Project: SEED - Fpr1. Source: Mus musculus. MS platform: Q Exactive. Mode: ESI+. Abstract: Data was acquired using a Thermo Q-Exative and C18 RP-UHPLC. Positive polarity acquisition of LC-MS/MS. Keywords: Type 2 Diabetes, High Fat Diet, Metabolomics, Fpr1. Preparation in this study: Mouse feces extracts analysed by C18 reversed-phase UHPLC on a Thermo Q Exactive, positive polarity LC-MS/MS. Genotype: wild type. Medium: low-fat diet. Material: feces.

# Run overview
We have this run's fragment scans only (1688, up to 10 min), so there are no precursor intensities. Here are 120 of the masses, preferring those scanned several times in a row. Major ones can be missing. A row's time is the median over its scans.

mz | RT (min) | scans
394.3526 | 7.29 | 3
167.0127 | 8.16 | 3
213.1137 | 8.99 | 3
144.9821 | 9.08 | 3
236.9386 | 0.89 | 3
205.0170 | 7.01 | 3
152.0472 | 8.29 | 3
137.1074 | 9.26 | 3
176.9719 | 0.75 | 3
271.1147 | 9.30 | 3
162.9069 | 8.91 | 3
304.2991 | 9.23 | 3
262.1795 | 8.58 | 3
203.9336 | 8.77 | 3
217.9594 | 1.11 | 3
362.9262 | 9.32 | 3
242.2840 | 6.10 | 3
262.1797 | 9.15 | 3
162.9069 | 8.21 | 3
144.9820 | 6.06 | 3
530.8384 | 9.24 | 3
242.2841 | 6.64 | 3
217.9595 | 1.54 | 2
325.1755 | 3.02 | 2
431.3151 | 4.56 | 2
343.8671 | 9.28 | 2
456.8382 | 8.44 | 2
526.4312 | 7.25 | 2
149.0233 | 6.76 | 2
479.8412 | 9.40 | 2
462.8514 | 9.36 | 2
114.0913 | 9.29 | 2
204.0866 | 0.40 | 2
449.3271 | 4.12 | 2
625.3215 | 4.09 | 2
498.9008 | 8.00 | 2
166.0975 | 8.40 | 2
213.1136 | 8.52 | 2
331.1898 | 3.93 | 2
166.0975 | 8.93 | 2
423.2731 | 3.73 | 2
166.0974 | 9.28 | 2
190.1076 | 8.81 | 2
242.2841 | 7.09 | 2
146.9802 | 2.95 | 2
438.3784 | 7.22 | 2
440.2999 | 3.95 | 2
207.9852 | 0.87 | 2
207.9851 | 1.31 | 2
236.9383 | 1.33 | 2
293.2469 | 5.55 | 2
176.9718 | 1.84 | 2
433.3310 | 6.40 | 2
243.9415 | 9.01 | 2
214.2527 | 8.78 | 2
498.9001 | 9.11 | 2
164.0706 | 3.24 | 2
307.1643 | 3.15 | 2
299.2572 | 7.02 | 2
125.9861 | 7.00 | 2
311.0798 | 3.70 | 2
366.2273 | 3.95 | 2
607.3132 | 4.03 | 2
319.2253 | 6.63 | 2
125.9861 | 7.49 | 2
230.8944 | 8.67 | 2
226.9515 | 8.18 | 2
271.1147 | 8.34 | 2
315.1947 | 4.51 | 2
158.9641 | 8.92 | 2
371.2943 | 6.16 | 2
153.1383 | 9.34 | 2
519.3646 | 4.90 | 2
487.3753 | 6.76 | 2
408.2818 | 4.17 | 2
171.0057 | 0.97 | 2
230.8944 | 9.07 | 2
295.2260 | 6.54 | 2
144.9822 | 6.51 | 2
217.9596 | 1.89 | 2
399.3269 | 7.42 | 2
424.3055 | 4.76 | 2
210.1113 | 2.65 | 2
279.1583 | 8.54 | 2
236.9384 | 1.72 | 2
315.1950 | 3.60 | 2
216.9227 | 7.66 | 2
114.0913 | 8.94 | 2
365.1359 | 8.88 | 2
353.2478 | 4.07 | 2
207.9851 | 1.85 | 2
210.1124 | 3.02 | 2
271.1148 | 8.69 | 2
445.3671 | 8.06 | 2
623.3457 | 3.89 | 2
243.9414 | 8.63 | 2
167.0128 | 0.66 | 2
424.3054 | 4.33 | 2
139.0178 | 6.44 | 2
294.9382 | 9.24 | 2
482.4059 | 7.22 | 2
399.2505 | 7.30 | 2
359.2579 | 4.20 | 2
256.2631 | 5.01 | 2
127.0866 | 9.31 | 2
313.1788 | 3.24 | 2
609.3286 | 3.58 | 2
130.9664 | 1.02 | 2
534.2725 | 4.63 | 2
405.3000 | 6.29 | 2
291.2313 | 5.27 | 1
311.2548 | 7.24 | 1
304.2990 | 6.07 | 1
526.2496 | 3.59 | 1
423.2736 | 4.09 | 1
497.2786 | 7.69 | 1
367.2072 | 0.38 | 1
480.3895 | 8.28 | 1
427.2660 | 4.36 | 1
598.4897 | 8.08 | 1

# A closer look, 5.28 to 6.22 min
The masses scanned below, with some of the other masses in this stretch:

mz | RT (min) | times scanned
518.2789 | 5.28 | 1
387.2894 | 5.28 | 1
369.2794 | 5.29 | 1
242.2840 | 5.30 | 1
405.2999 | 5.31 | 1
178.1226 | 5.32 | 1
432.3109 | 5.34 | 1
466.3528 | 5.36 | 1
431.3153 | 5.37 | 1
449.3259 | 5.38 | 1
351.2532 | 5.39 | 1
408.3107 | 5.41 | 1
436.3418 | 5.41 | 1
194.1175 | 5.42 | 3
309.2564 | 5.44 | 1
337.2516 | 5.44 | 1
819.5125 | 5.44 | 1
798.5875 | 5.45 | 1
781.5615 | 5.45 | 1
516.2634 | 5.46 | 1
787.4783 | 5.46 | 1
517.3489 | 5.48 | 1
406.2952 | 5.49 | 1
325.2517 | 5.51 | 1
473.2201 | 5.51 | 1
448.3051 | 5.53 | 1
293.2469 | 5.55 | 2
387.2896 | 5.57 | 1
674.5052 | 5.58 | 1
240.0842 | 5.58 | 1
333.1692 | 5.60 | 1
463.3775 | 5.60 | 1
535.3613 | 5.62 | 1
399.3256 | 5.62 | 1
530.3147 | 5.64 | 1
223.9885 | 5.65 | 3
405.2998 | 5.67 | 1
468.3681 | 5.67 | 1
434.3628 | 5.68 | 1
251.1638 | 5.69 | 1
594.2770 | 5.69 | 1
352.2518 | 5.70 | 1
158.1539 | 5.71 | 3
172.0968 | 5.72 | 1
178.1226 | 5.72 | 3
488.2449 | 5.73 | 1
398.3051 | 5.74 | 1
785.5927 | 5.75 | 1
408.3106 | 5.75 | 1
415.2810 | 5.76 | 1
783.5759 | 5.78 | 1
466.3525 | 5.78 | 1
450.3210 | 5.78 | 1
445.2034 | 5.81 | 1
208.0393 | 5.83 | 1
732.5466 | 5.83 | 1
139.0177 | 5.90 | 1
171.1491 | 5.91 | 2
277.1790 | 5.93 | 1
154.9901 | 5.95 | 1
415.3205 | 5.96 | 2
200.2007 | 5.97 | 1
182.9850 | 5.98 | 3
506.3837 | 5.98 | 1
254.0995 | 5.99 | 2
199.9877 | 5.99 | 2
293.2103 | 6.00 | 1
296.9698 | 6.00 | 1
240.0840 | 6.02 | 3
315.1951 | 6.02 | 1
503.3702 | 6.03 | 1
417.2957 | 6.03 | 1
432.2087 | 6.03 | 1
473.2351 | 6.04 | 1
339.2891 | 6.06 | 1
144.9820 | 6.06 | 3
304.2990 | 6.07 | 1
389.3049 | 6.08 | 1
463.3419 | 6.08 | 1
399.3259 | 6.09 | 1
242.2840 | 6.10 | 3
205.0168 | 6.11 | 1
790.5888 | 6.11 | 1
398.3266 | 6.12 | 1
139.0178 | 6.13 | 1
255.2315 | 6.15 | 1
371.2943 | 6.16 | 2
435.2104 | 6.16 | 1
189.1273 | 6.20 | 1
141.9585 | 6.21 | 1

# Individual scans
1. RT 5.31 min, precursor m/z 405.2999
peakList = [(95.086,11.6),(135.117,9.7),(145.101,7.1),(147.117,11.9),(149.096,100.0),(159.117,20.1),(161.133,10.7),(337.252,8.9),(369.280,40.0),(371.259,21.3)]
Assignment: Ion formula C25H41O4+; adduct and structure open. Class: Steroids and steroid derivatives.
Peaks: 95.086 C7H11+; 135.117 C10H15+; 145.101 C11H13+; 147.117 C11H15+; 149.096 C10H13O+; 159.117 C12H15+; 161.133 C12H17+; 337.252 C24H33O+; 369.280 C25H37O2+; 371.259 C24H35O3+

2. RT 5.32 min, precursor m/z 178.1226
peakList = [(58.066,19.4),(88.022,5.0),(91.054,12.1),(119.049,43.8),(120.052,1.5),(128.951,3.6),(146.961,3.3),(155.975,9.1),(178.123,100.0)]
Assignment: Likely formula C11H16NO ([M]+, ion C11H16NO+). This scan alone may not settle the call.
Ranked candidates for C11H16NO [M]+: (2-formylphenyl)methyl-trimethylazanium, C[N+](C)(C)Cc1ccccc1C=O (31%); trimethyl(phenacyl)azanium, C[N+](C)(C)CC(=O)c1ccccc1 (12%); (3-formylphenyl)methyl-trimethylazanium, C[N+](C)(C)Cc1cccc(C=O)c1 (11%); (4-formylphenyl)methyl-trimethylazanium, C[N+](C)(C)Cc1ccc(C=O)cc1 (9%); none of these (37%)
Peaks: 58.066 C3H8N+; 91.054 C7H7+; 119.049 C8H7O+; 178.123 precursor

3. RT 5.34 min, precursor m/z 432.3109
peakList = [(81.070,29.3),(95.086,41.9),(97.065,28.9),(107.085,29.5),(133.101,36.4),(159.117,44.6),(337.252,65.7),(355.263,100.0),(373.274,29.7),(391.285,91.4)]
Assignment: Ion formula C26H42NO4+; adduct and structure open. Class: Steroids and steroid derivatives.
Peaks: 81.070 C6H9+; 95.086 C7H11+; 97.065 C6H9O+; 107.085 C8H11+; 133.101 C10H13+; 159.117 C12H15+; 337.252 C24H33O+; 355.263 C24H35O2+; 373.274 C24H37O3+; 391.285 C24H39O4+

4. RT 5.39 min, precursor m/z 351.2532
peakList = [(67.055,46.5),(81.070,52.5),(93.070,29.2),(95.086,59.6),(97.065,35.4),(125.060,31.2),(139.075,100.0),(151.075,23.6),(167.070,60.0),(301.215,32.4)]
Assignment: Ion formula C21H35O4+; adduct and structure open.
Peaks: 67.055 C5H7+; 81.070 C6H9+; 93.070 C7H9+; 95.086 C7H11+; 97.065 C6H9O+; 125.060 C7H9O2+; 139.075 C8H11O2+; 151.075 C9H11O2+; 167.070 C9H11O3+; 301.215 C20H29O2+

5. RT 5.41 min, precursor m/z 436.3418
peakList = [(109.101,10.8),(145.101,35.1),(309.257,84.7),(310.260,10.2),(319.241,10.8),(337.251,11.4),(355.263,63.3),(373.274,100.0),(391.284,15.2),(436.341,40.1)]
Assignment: Likely formula C26H42O4 ([M+NH4]+, ion C26H46NO4+). Class: Steroids and steroid derivatives.
Ranked candidates for C26H42O4 [M+NH4]+: CCOC(=O)CCC(C)C1CCC2C3CCC4CC(O)CCC4(C)C3CC(=O)C12C (in silico) (13%); COC(=O)CCC(C)C1CCC2C3CCC4CC(OC)CCC4(C)C3CC(=O)C12C (6%); none of these (81%)
Peaks: 109.101 C8H13+; 145.101 C11H13+; 309.257 C23H33+; 319.241 C24H31+; 337.251 C24H33O+; 355.263 C24H35O2+; 373.274 C24H37O3+; 391.284 C24H39O4+; 436.341 precursor

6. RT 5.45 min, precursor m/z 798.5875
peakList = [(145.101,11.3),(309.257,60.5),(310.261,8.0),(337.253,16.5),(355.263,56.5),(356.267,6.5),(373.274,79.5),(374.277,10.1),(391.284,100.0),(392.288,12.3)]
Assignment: [2M+NH4]+ of C24H38O4; probably 12-Ketolithocholic acid, CC(CCC(=O)O)C1CCC2C3CCC4CC(O)CCC4(C)C3CC(=O)C12C or a near isomer. Class: Steroids and steroid derivatives. This ion alone may not settle the call.
Peaks: 145.101 C11H13+; 309.257 C23H33+; 337.253 C24H33O+; 355.263 C24H35O2+; 373.274 C24H37O3+; 391.284 C24H39O4+

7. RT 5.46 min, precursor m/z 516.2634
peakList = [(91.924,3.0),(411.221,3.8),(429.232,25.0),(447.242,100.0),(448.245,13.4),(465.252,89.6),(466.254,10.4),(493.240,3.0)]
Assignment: Formula candidates: C25H42NO8S+ 0.21.

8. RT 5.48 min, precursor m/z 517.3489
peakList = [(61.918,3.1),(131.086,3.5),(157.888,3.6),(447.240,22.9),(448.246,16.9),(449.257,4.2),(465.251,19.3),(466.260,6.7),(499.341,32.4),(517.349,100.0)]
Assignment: Ion formula C29H50NaO6+; adduct and structure open. This scan alone may not settle the call.

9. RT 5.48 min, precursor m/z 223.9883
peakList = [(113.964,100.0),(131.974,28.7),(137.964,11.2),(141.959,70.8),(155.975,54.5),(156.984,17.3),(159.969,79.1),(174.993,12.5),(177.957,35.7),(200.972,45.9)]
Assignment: Reads as inorganic or metal-containing ion.

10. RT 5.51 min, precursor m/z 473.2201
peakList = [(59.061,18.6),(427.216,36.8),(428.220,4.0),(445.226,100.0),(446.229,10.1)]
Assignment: Losses from the precursor: CO to 445.226, CH2O2 to 427.216. Fragments with one fitting formula: 59.061 C2H7N2+. Formula candidates: C25H34N2O5P+ 0.28; C26H34ClN2O4+ 0.23.

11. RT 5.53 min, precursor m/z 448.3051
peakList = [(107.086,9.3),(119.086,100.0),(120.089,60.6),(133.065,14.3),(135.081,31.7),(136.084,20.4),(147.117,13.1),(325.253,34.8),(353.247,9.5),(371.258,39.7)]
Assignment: Likely formula C26H38O5 ([M+NH4]+, ion C26H42NO5+). Class: Steroids and steroid derivatives. This scan alone may not settle the call.
Peaks: 107.086 C8H11+; 119.086 C9H11+; 133.065 C9H9O+; 135.081 C9H11O+; 147.117 C11H15+; 325.253 C23H33O+; 353.247 C24H33O2+; 371.258 C24H35O3+

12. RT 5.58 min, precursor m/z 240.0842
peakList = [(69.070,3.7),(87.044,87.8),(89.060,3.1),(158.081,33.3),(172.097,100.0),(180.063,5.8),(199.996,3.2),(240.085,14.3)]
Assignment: Tentative composition C9H15NNaO5+. This ion alone may not settle the call.
Peaks: 87.044 C4H7O2+; 158.081 C7H12NO3+; 172.097 C8H14NO3+; 180.063 C7H11NNaO3+; 240.085 precursor

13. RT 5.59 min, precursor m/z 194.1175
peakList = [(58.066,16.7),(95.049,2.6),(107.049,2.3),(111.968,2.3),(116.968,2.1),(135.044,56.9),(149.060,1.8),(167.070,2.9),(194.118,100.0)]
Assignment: [M]+ of C11H16NO2; best candidate, uncertain: (4-carboxyphenyl)methyl-trimethylazanium, C[N+](C)(C)Cc1ccc(C(=O)O)cc1.
Ranked candidates for C11H16NO2 [M]+: (4-carboxyphenyl)methyl-trimethylazanium, C[N+](C)(C)Cc1ccc(C(=O)O)cc1 (57%); (3-carboxyphenyl)methyl-trimethylazanium, C[N+](C)(C)Cc1cccc(C(=O)O)c1 (6%); none of these (37%)
Peaks: 58.066 C3H8N+; 95.049 C6H7O+; 107.049 C7H7O+; 135.044 C8H7O2+; 194.118 precursor

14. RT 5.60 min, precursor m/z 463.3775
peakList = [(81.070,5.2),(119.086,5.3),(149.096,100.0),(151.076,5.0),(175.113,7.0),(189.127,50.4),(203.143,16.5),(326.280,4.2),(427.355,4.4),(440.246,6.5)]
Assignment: Likely formula C29H50O4 ([M+H]+, ion C29H51O4+).
Peaks: 81.070 C6H9+; 119.086 C9H11+; 149.096 C10H13O+; 151.076 C9H11O2+; 175.113 C12H15O+; 189.127 C13H17O+; 203.143 C14H19O+

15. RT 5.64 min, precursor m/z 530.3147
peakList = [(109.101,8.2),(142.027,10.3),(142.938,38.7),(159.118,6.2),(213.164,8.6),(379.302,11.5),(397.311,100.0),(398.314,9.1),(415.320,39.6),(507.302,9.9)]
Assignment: Tentative composition C27H48NO7S+.

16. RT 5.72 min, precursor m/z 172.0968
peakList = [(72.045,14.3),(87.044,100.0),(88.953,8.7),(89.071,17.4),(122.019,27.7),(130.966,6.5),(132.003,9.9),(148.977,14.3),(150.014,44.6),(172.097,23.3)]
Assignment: Tentative composition C8H14NO3+.
Peaks: 72.045 C3H6NO+; 87.044 C4H7O2+; 172.097 precursor

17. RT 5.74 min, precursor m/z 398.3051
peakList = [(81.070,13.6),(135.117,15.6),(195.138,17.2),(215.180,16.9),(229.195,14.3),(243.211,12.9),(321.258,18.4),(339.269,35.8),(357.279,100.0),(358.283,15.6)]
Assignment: Tentative composition C26H40NO2+.
Ranked candidates for C26H43NO4 [M+H-2H2O]+: CC(=O)NC1CC2CC(O)CCC2(C)C2CCC3(C)C(C(C)CCC(=O)O)CCC3C12 (10%); CC(=O)NC1CCC2(C)C(C1)CC(O)C1C2CCC2(C)C(C(C)CCC(=O)O)CCC12 (in silico) (7%); none of these (83%)
Peaks: 81.070 C6H9+; 135.117 C10H15+; 195.138 C12H19O2+; 215.180 C16H23+; 229.195 C17H25+; 243.211 C18H27+; 321.258 C24H33+; 339.269 C24H35O+; 357.279 C24H37O2+

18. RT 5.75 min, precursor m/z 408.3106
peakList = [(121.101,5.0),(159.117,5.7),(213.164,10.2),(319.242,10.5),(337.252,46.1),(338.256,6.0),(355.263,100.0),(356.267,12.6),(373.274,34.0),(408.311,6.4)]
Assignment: [M+NH4]+ of C24H38O4; a weak lead is 7alpha-hydroxy-3-oxo-5beta-cholan-24-oate, CC(CCC(=O)O)C1CCC2C3C(O)CC4CC(=O)CCC4(C)C3CCC12C or something close to it. Class: Steroids and steroid derivatives.
Peaks: 121.101 C9H13+; 159.117 C12H15+; 213.164 C16H21+; 319.242 C24H31+; 337.252 C24H33O+; 355.263 C24H35O2+; 373.274 C24H37O3+; 408.311 precursor

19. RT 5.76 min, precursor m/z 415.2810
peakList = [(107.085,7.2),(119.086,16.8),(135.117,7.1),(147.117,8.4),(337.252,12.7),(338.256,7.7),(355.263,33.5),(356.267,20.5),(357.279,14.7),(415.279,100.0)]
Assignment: Fragments with one fitting formula: 147.117 C11H15+, 135.117 C10H15+, 119.086 C9H11+, 107.085 C8H11+.

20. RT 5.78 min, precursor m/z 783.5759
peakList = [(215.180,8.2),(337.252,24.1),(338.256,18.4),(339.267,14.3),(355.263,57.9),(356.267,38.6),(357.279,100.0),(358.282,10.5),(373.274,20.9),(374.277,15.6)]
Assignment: Tentative composition C48H79O8+.
Ranked candidates for C48H78O8 [M+H]+: CC(CCC(=O)O)C1CCC2C3C(O)CC4CC(OC(=O)CCC(C)C5CCC6C7C(O)CC8CC(O)CCC8(C)C7CC(O)C56C)CCC4(C)C3CCC12C (8%); CC(CCC(=O)OC1CCC2(C)C(C1)CC(O)C1C2CC(O)C2(C)C(C(C)CCC(=O)O)CCC12)C1CCC2C3CCC4CC(O)CCC4(C)C3CC(O)C12C (3%); none of these (89%)
Peaks: 215.180 C16H23+; 337.252 C24H33O+; 339.267 C24H35O+; 355.263 C24H35O2+; 357.279 C24H37O2+; 373.274 C24H37O3+

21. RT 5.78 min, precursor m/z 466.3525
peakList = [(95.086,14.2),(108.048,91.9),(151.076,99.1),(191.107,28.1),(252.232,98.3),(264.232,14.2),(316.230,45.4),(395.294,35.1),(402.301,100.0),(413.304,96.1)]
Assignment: Tentative composition C27H48NO5+. Class: Steroids and steroid derivatives.
Peaks: 95.086 C7H11+; 151.076 C9H11O2+; 191.107 C12H15O2+; 252.232 C16H30NO+; 264.232 C17H30NO+; 395.294 C27H39O2+; 402.301 C25H40NO3+; 413.304 C27H41O3+

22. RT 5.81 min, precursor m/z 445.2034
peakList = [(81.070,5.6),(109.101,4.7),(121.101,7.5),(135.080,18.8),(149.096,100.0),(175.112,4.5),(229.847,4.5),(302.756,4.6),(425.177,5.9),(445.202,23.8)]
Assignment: Fragments with one fitting formula: 149.096 C10H13O+, 135.080 C9H11O+, 121.101 C9H13+, 81.070 C6H9+. Formula candidates: C28H30ClN2O+ 0.24; C16H33N2O12+ 0.13.

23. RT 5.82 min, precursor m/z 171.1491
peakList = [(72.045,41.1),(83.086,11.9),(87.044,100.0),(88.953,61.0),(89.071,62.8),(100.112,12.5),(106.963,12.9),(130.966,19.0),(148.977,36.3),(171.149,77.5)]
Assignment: Likely formula C9H18N2O ([M+H]+, ion C9H19N2O+). Much of the strong signal is not assigned to this ion.

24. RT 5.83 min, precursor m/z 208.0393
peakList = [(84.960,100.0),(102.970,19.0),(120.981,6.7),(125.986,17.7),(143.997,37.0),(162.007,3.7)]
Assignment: Likely calcium adduct ion: CaC7H10N3O2+.

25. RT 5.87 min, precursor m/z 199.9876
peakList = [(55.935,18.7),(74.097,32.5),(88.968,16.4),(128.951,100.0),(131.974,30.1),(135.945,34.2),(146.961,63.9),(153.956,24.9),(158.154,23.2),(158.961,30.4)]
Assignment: Reads as inorganic or metal-containing ion.

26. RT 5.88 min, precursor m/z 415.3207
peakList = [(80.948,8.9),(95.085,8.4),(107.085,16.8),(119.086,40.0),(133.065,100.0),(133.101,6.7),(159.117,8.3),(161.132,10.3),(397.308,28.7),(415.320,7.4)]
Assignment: Ion formula C27H43O3+; adduct and structure open.
Peaks: 95.085 C7H11+; 107.085 C8H11+; 119.086 C9H11+; 133.065 C9H9O+; 133.101 C10H13+; 159.117 C12H15+; 161.132 C12H17+; 415.320 precursor

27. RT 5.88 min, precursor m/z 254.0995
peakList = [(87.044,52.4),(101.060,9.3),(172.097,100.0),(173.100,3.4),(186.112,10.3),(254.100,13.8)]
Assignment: [M+Na]+ of C10H17NO5; best candidate, uncertain: 2-[acetyl(2-acetyloxyethyl)amino]ethyl acetate, CC(=O)OCCN(CCOC(C)=O)C(C)=O. Class: Carboxylic acids and derivatives.
Ranked candidates for C10H17NO5 [M+Na]+: 2-[acetyl(2-acetyloxyethyl)amino]ethyl acetate, CC(=O)OCCN(CCOC(C)=O)C(C)=O (65%); none of these (35%)
Peaks: 87.044 C4H7O2+; 101.060 C5H9O2+; 172.097 C8H14NO3+; 186.112 C9H16NO3+; 254.100 precursor

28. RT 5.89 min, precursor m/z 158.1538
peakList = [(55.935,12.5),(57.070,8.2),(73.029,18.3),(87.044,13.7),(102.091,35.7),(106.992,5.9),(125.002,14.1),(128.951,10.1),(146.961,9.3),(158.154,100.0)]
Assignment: Likely formula C9H19NO ([M+H]+, ion C9H20NO+).

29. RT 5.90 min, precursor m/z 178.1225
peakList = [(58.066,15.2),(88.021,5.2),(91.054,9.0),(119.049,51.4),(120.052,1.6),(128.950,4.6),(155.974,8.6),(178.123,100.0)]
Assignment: Ion formula C11H16NO+; adduct and structure open.
Ranked candidates for C11H16NO [M]+: trimethyl(phenacyl)azanium, C[N+](C)(C)CC(=O)c1ccccc1 (23%); (3-formylphenyl)methyl-trimethylazanium, C[N+](C)(C)Cc1cccc(C=O)c1 (18%); (2-formylphenyl)methyl-trimethylazanium, C[N+](C)(C)Cc1ccccc1C=O (17%); (4-formylphenyl)methyl-trimethylazanium, C[N+](C)(C)Cc1ccc(C=O)cc1 (4%); none of these (38%)
Peaks: 58.066 C3H8N+; 91.054 C7H7+; 119.049 C8H7O+; 178.123 precursor

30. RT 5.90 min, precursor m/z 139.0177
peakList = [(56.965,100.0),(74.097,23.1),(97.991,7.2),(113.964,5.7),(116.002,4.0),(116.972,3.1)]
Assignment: Reads as inorganic or metal-containing ion.

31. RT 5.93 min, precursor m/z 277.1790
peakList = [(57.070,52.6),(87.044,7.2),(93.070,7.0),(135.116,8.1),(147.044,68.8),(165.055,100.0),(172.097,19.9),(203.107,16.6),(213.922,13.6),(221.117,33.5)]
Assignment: [M+H]+ of C17H24O3; best candidate, uncertain: 3,5-Di-tert-butyl-4-hydroxycinnamic acid, (E)-, CC(C)(C)c1cc(C=CC(=O)O)cc(C(C)(C)C)c1O. Class: Cinnamic acids and derivatives.
Ranked candidates for C17H24O3 [M+H]+: 3,5-Di-tert-butyl-4-hydroxycinnamic acid, (E)-, CC(C)(C)c1cc(C=CC(=O)O)cc(C(C)(C)C)c1O (69%); 6,8-ditert-butyl-2-hydroxy-2,3-dihydrochromen-4-one, CC(C)(C)c1cc2c(c(C(C)(C)C)c1)OC(O)CC2=O (4%); none of these (27%)
Peaks: 57.070 C4H9+; 87.044 C4H7O2+; 93.070 C7H9+; 135.116 C10H15+; 147.044 C9H7O2+; 165.055 C9H9O3+; 203.107 C13H15O2+; 221.117 C13H17O3+

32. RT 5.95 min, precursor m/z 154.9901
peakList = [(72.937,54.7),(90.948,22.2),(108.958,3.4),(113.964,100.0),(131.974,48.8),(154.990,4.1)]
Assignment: Reads as inorganic or metal-containing ion.

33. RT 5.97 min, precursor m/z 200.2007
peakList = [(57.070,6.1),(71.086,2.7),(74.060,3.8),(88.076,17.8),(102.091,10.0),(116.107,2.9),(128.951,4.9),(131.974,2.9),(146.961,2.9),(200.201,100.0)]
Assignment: [M+H]+ of C12H25NO; a weak lead is Dodecanamide, CCCCCCCCCCCC(N)=O or something close to it.
Peaks: 57.070 C4H9+; 71.086 C5H11+; 74.060 C3H8NO+; 88.076 C4H10NO+; 102.091 C5H12NO+; 116.107 C6H14NO+; 200.201 precursor

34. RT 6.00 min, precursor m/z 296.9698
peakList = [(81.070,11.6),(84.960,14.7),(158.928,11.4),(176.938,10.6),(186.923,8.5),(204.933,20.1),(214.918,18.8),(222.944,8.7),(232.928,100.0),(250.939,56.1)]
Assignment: Reads as inorganic or metal-containing ion.

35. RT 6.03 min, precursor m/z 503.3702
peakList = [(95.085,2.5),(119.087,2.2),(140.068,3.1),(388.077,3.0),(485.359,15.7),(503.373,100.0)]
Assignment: Tentative composition C29H52NaO5+.
Ranked candidates for C29H52O5 [M+Na]+: CCCCCCCCCCCCC(O)CC1OC2OC3(C)CCC4C(C)CCC(C1C)C24OO3 (33%); none of these (67%)
Peaks: 95.085 C7H11+; 485.359 C29H50NaO4+; 503.373 precursor

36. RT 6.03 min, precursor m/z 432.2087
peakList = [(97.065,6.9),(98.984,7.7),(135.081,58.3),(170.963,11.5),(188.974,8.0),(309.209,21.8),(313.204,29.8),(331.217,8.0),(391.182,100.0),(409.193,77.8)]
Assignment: Tentative composition C17H30N5O8+. The call may need more than this one scan.
Peaks: 97.065 C6H9O+; 135.081 C9H11O+; 391.182 C15H27N4O8+

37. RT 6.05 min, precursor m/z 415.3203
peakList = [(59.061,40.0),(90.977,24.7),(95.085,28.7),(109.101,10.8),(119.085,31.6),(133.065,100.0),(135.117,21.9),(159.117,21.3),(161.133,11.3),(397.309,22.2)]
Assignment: Ion formula C27H43O3+; adduct and structure open.
Peaks: 95.085 C7H11+; 109.101 C8H13+; 119.085 C9H11+; 133.065 C9H9O+; 135.117 C10H15+; 159.117 C12H15+; 161.133 C12H17+; 397.309 C27H41O2+

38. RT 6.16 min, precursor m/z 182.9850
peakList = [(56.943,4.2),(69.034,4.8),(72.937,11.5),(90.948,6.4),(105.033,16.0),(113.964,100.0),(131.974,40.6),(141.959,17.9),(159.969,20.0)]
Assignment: Reads as inorganic or metal-containing ion.

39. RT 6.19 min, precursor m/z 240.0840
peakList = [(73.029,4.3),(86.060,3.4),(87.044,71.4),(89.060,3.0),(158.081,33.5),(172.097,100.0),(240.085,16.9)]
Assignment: Likely formula C9H15NO5 ([M+Na]+, ion C9H15NNaO5+). This ion alone may not settle the call.
Peaks: 73.029 C3H5O2+; 87.044 C4H7O2+; 158.081 C7H12NO3+; 172.097 C8H14NO3+; 240.085 precursor

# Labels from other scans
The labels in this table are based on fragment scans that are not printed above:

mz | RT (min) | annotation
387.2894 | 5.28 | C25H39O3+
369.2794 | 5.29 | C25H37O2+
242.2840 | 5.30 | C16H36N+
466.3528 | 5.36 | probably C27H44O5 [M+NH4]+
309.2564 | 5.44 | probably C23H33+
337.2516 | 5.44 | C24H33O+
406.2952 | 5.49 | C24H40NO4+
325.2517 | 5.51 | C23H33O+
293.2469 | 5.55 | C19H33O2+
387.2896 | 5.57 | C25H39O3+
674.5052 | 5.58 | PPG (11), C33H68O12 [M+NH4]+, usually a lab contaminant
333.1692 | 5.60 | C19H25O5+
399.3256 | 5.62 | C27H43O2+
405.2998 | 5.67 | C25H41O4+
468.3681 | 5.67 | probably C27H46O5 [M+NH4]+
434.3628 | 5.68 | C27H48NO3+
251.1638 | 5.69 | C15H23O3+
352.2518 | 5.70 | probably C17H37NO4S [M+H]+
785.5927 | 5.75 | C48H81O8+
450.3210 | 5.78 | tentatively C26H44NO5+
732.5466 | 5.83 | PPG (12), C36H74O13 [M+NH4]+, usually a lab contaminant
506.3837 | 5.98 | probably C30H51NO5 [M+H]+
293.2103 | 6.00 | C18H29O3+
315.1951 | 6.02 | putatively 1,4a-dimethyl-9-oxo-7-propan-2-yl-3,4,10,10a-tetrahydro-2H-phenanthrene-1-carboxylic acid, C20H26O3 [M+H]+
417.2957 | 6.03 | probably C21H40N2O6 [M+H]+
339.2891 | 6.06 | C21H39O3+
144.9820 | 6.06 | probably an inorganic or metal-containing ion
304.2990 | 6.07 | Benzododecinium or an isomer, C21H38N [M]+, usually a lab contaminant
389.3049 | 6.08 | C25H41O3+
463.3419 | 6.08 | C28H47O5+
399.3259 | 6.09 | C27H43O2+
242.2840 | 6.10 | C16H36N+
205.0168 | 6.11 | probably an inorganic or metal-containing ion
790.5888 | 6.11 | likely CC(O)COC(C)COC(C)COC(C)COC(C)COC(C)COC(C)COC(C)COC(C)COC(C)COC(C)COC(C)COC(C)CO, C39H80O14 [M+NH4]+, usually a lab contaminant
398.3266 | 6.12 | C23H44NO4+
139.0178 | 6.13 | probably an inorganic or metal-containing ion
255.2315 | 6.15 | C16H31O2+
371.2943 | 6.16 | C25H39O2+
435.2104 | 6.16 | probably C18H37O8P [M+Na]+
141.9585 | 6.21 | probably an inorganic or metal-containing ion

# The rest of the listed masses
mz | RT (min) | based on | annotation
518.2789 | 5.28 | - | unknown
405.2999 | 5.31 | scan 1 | C25H41O4+
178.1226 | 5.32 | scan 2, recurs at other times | probably C11H16NO [M]+ (perhaps background, or a peak's tail)
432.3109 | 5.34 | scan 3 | C26H42NO4+
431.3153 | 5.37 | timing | probably [M+H-H2O]+ of the molecule that gives 466.3528 (C27H44O5)
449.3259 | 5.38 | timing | probably [M+H]+ of the molecule that gives 466.3528 (C27H44O5)
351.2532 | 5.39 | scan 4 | C21H35O4+
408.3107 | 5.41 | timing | probably [M+NH4]+ of the molecule that gives 798.5875 (likely 12-Ketolithocholic acid or an isomer)
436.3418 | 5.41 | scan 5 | probably C26H42O4 [M+NH4]+
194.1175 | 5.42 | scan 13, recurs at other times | tentatively (4-carboxyphenyl)methyl-trimethylazanium, C11H16NO2 [M]+, usually a lab contaminant (perhaps background, or a peak's tail)
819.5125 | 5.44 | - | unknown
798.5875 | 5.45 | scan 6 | likely 12-Ketolithocholic acid or an isomer, C24H38O4 [2M+NH4]+
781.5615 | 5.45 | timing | probably [2M+H]+ of the molecule that gives 798.5875 (likely 12-Ketolithocholic acid or an isomer)
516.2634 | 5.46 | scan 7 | unknown
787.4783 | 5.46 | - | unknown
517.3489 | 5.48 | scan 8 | probably C29H50NaO6+
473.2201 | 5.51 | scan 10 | unknown
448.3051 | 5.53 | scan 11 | probably C26H38O5 [M+NH4]+
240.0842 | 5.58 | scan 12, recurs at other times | tentatively C9H15NNaO5+ (perhaps background, or a peak's tail)
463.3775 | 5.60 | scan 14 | probably C29H50O4 [M+H]+
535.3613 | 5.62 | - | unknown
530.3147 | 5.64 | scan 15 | tentatively C27H48NO7S+
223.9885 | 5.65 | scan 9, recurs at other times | probably an inorganic or metal-containing ion (perhaps background, or a peak's tail)
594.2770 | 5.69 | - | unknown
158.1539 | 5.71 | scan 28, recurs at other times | probably C9H19NO [M+H]+ (perhaps background, or a peak's tail)
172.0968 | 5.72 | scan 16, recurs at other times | tentatively C8H14NO3+ (perhaps background, or a peak's tail)
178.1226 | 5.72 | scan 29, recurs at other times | C11H16NO+ (perhaps background, or a peak's tail)
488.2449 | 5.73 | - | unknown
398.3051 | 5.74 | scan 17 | tentatively C26H40NO2+
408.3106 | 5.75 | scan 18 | tentatively 7alpha-hydroxy-3-oxo-5beta-cholan-24-oate or an isomer, C24H38O4 [M+NH4]+
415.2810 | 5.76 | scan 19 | unknown
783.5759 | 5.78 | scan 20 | tentatively C48H79O8+
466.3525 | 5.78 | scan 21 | tentatively C27H48NO5+
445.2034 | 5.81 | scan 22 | unknown
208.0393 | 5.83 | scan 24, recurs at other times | probably a calcium adduct ion (perhaps background, or a peak's tail)
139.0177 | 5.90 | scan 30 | probably an inorganic or metal-containing ion
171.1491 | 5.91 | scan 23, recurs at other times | probably C9H18N2O [M+H]+ (the spectrum may be mixed) (perhaps background, or a peak's tail)
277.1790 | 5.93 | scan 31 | tentatively 3,5-Di-tert-butyl-4-hydroxycinnamic acid, (E)-, C17H24O3 [M+H]+, usually a lab contaminant
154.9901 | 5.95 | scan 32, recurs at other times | probably an inorganic or metal-containing ion (perhaps background, or a peak's tail)
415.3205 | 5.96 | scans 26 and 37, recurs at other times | C27H43O3+ (perhaps background, or a peak's tail)
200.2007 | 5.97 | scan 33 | tentatively Dodecanamide or an isomer, C12H25NO [M+H]+, usually a lab contaminant
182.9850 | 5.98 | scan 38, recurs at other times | probably an inorganic or metal-containing ion (perhaps background, or a peak's tail)
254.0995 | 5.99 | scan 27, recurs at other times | tentatively 2-[acetyl(2-acetyloxyethyl)amino]ethyl acetate, C10H17NO5 [M+Na]+, usually a lab contaminant (perhaps background, or a peak's tail)
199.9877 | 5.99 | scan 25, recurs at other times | probably an inorganic or metal-containing ion (perhaps background, or a peak's tail)
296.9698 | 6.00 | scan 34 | probably an inorganic or metal-containing ion
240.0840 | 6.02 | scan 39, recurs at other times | probably C9H15NO5 [M+Na]+ (perhaps background, or a peak's tail)
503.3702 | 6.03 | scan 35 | tentatively C29H52NaO5+
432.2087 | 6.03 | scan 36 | tentatively C17H30N5O8+
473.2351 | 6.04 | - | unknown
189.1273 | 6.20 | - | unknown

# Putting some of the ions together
- At 5.36 min, 3 masses probably come from one molecule, C27H44O5: 466.3528 [M+NH4]+, 449.3259 [M+H]+ and 431.3153 [M+H-H2O]+.
- At 5.45 min, 3 masses probably come from one molecule, likely 12-Ketolithocholic acid or an isomer (C24H38O4): 798.5875 [2M+NH4]+, 408.3107 [M+NH4]+ and 781.5615 [2M+H]+.